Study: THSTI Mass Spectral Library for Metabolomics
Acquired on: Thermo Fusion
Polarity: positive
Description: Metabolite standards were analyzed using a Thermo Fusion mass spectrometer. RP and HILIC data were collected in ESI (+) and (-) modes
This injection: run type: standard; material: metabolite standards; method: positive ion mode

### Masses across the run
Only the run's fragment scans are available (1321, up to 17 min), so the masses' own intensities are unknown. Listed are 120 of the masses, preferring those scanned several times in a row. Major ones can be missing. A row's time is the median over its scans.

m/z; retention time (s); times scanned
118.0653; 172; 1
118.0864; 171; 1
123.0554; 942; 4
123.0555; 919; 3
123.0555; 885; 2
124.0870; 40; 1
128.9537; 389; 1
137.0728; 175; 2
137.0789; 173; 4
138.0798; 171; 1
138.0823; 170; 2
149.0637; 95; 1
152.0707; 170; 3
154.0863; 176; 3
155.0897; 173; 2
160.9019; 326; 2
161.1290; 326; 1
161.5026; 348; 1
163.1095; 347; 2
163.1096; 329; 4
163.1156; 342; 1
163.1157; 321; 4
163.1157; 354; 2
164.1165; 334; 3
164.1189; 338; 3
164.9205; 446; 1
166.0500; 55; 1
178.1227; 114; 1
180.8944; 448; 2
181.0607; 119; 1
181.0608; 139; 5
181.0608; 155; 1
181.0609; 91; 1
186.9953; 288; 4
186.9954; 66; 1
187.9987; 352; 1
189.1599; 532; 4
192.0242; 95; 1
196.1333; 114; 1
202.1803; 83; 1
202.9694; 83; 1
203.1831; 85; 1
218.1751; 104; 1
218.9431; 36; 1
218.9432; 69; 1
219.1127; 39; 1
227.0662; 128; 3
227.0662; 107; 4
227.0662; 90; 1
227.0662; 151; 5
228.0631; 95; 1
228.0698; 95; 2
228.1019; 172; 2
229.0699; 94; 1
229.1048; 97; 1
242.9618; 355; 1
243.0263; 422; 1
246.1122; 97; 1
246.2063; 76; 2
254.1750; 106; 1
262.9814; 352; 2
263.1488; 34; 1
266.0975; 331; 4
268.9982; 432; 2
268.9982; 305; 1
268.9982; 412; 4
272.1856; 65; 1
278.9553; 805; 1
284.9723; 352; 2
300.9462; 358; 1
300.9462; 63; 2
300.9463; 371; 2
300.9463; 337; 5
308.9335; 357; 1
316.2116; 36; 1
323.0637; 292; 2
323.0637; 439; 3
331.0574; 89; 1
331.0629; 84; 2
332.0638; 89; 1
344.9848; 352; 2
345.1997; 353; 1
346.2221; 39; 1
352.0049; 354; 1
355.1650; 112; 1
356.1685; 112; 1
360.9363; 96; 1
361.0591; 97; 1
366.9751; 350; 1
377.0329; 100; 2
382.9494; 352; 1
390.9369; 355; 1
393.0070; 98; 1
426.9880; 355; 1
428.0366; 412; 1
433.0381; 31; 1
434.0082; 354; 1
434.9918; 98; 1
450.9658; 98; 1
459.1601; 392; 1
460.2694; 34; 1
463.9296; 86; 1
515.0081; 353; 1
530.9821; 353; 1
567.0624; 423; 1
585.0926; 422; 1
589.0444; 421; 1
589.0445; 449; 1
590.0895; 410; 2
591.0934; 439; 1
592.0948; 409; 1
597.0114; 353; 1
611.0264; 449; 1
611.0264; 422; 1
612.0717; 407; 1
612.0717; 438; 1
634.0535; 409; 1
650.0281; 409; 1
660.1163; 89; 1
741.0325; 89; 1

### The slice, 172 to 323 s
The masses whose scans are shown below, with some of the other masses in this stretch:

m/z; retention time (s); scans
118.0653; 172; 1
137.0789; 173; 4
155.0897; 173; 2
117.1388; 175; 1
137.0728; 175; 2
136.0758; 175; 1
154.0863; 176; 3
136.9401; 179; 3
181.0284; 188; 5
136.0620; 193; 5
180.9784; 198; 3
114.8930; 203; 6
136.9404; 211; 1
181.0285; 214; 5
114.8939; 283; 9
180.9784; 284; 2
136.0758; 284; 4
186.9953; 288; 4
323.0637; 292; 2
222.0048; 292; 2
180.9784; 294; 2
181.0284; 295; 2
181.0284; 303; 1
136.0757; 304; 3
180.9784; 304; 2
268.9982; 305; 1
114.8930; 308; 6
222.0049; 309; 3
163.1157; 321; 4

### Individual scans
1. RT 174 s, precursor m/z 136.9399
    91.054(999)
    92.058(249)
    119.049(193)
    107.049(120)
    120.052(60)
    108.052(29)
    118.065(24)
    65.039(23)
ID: No confident formula. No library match.

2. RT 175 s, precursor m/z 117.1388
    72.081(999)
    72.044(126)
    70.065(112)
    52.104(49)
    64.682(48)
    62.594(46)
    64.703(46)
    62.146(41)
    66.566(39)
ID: [M+H]+ of C6H16N2, probably Tetramethylethylenediamine, CN(C)CCN(C)C. Likely class: Organonitrogen compounds.
Ranked candidates for C6H16N2 [M+H]+: Tetramethylethylenediamine, CN(C)CCN(C)C: 79%; N,N'-Diethylethylenediamine, CCNCCNCC: 4%; not listed: 17%
Peak assignments: 72.081 C4H10N+ (C2H7N lost)

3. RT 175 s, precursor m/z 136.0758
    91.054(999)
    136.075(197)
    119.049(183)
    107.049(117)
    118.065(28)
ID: Ion formula C8H10NO+; adduct and structure open.
Peak assignments: 136.075 C8H10NO+ (precursor); 119.049 C8H7O+ (NH3 lost); 107.049 C7H7O+ (CH3N lost); 91.054 C7H7+ (CH3NO lost)

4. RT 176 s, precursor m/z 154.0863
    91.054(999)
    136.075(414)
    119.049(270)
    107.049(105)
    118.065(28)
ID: [M+H]+ of C8H11NO2; a weak lead is Dopamine, NCCc1ccc(O)c(O)c1 or something close to it. Likely class: Phenols.
Ranked candidates for C8H11NO2 [M+H]+: Dopamine, NCCc1ccc(O)c(O)c1: 13%; not listed: 87%
Peak assignments: 136.075 C8H10NO+ (H2O lost); 119.049 C8H7O+ (H2O + NH3 lost); 107.049 C7H7O+ (CH5NO lost); 91.054 C7H7+ (CH5NO2 lost)

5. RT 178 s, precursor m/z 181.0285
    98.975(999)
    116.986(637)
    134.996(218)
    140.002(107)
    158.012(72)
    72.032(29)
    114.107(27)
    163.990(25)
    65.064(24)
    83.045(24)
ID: Likely calcium adduct ion: CaC6H9N2O2+.

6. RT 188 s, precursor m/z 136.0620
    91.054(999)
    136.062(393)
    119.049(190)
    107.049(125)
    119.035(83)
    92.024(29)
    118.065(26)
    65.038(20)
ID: Ion formula C5H6N5+; adduct and structure open. Some main peaks are unassigned, so the spectrum may be mixed.

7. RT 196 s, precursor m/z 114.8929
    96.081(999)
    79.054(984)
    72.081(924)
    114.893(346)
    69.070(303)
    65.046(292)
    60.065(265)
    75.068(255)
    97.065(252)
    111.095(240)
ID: No confident formula. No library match.

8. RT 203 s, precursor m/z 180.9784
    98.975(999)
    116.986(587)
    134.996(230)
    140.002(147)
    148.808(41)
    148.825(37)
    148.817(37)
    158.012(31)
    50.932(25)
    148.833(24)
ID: Likely inorganic or metal-containing ion.

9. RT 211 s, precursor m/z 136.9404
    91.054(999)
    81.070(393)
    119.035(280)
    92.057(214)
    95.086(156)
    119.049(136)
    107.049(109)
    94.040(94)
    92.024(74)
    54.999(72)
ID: No confident formula. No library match.

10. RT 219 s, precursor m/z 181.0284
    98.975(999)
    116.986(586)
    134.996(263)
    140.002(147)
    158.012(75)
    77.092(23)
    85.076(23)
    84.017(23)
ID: Likely calcium adduct ion: CaC6H9N2O2+.

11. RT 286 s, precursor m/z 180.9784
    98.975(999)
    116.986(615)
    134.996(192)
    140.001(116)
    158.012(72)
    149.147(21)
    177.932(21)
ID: Likely inorganic or metal-containing ion.

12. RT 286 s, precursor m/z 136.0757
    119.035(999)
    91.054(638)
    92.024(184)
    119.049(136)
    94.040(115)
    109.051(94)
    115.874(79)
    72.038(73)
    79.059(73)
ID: Ion formula C8H10NO+; adduct and structure open.

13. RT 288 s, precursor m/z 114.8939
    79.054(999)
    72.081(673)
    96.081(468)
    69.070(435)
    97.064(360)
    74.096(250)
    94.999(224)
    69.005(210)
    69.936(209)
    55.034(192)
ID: No confident formula. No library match.

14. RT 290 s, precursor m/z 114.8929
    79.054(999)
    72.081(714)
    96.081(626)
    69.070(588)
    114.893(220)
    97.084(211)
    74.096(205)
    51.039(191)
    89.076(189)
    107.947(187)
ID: No confident formula. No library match.

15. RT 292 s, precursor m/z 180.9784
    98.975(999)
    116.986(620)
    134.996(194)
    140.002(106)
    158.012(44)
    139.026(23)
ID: Likely inorganic or metal-containing ion.

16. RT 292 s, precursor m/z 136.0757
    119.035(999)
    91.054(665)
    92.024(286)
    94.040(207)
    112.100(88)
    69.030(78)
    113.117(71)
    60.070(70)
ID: Ion formula C8H10NO+; adduct and structure open.

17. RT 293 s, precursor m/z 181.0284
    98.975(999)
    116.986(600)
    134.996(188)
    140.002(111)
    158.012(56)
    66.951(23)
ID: Likely calcium adduct ion: CaC6H9N2O2+.

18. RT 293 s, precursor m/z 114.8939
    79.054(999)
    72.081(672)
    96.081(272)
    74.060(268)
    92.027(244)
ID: No confident formula. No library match.

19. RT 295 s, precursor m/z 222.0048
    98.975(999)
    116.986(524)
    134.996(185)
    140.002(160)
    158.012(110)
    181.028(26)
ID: Likely calcium adduct ion: CaC6H9NO4Na+.

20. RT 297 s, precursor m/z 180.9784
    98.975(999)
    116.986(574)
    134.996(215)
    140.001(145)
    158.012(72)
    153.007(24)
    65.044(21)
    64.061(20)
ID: Likely inorganic or metal-containing ion.

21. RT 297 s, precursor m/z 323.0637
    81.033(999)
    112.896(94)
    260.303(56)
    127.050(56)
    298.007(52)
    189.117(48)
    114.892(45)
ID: [M+H]+ of C10H15N2O8P; best candidate, uncertain: Thymidine 5'-monophosphate, Cc1cn(C2CC(O)C(COP(=O)(O)O)O2)c(=O)nc1O.
Ranked candidates for C10H15N2O8P [M+H]+: Thymidine 5'-monophosphate, Cc1cn(C2CC(O)C(COP(=O)(O)O)O2)c(=O)nc1O: 52%; not listed: 48%
Peak assignments: 127.050 C5H7N2O2+ (C5H9O6P lost); 81.033 C5H5O+

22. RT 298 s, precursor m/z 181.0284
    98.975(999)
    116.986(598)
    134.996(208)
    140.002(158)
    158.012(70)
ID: Likely calcium adduct ion: CaC6H9N2O2+.

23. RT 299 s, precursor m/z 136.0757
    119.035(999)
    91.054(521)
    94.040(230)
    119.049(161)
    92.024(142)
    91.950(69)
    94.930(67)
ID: Ion formula C8H10NO+; adduct and structure open.

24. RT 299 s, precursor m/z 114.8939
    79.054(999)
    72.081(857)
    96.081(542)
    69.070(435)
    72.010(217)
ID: No confident formula. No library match.

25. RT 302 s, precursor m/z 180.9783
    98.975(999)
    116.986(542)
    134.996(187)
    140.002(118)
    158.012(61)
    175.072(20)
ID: Likely inorganic or metal-containing ion.

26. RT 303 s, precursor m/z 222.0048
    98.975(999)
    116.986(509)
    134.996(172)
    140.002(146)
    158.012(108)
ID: Likely calcium adduct ion: CaC6H9NO4Na+.

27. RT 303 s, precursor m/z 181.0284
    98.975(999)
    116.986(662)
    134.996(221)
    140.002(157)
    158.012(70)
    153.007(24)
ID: Likely calcium adduct ion: CaC6H9N2O2+.

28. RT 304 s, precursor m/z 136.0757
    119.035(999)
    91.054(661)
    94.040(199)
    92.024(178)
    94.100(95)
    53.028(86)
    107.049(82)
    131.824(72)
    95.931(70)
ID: Ion formula C8H10NO+; adduct and structure open.

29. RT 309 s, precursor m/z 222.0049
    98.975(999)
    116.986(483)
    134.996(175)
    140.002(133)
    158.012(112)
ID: Likely calcium adduct ion: CaC6H9NO4Na+.

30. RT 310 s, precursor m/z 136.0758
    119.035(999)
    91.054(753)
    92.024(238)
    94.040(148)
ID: Ion formula C8H10NO+; adduct and structure open.

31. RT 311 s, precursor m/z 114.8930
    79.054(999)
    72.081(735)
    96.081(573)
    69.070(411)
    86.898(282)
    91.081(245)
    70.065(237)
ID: Neutral losses: CO to 86.898. No confident formula. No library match.

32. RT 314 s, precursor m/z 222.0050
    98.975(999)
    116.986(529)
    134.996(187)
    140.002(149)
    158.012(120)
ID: Likely calcium adduct ion: CaC6H9NO4Na+.

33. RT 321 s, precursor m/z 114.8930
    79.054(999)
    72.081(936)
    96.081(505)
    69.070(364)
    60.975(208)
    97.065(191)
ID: No confident formula. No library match.

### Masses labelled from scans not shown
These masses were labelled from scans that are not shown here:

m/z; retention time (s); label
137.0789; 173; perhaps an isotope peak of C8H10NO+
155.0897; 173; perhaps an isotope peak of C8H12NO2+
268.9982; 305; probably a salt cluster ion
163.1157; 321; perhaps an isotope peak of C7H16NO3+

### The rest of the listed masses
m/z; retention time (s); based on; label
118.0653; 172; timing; probably [M+H-2H2O]+ of the molecule that gives 154.0863 (tentatively Dopamine or an isomer)
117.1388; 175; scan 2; likely Tetramethylethylenediamine, C6H16N2 [M+H]+, usually a lab contaminant
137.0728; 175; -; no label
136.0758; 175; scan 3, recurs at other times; C8H10NO+ (perhaps background, or a peak's tail)
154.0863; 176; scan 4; tentatively Dopamine or an isomer, C8H11NO2 [M+H]+
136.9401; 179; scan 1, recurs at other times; no label (perhaps background, or a peak's tail)
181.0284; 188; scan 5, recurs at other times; probably a calcium adduct ion (perhaps background, or a peak's tail)
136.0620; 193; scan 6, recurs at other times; probably C5H6N5+ (the spectrum may be mixed) (perhaps background, or a peak's tail)
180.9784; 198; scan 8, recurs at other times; probably an inorganic or metal-containing ion (perhaps background, or a peak's tail)
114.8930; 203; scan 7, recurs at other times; no label (perhaps background, or a peak's tail)
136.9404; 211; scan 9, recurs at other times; no label (perhaps background, or a peak's tail)
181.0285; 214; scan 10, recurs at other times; probably a calcium adduct ion (perhaps background, or a peak's tail)
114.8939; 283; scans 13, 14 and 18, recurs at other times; no label (perhaps background, or a peak's tail)
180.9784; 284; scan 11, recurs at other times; probably an inorganic or metal-containing ion (perhaps background, or a peak's tail)
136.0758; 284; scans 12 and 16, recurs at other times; probably C8H10NO+ (perhaps background, or a peak's tail)
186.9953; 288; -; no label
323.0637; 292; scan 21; tentatively Thymidine 5'-monophosphate, C10H15N2O8P [M+H]+
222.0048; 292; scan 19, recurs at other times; probably a calcium adduct ion (perhaps background, or a peak's tail)
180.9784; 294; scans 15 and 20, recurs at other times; probably an inorganic or metal-containing ion (perhaps background, or a peak's tail)
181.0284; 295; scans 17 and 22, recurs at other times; probably a calcium adduct ion (perhaps background, or a peak's tail)
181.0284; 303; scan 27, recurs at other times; probably a calcium adduct ion (perhaps background, or a peak's tail)
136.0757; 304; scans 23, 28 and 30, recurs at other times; probably C8H10NO+ (perhaps background, or a peak's tail)
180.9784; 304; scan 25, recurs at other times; probably an inorganic or metal-containing ion (perhaps background, or a peak's tail)
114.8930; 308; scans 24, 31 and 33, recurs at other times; no label (perhaps background, or a peak's tail)
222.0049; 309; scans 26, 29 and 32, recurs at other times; probably a calcium adduct ion (perhaps background, or a peak's tail)

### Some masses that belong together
- At 176 s, 2 masses probably come from one molecule, tentatively Dopamine or an isomer (C8H11NO2): 154.0863 [M+H]+ and 118.0653 [M+H-2H2O]+.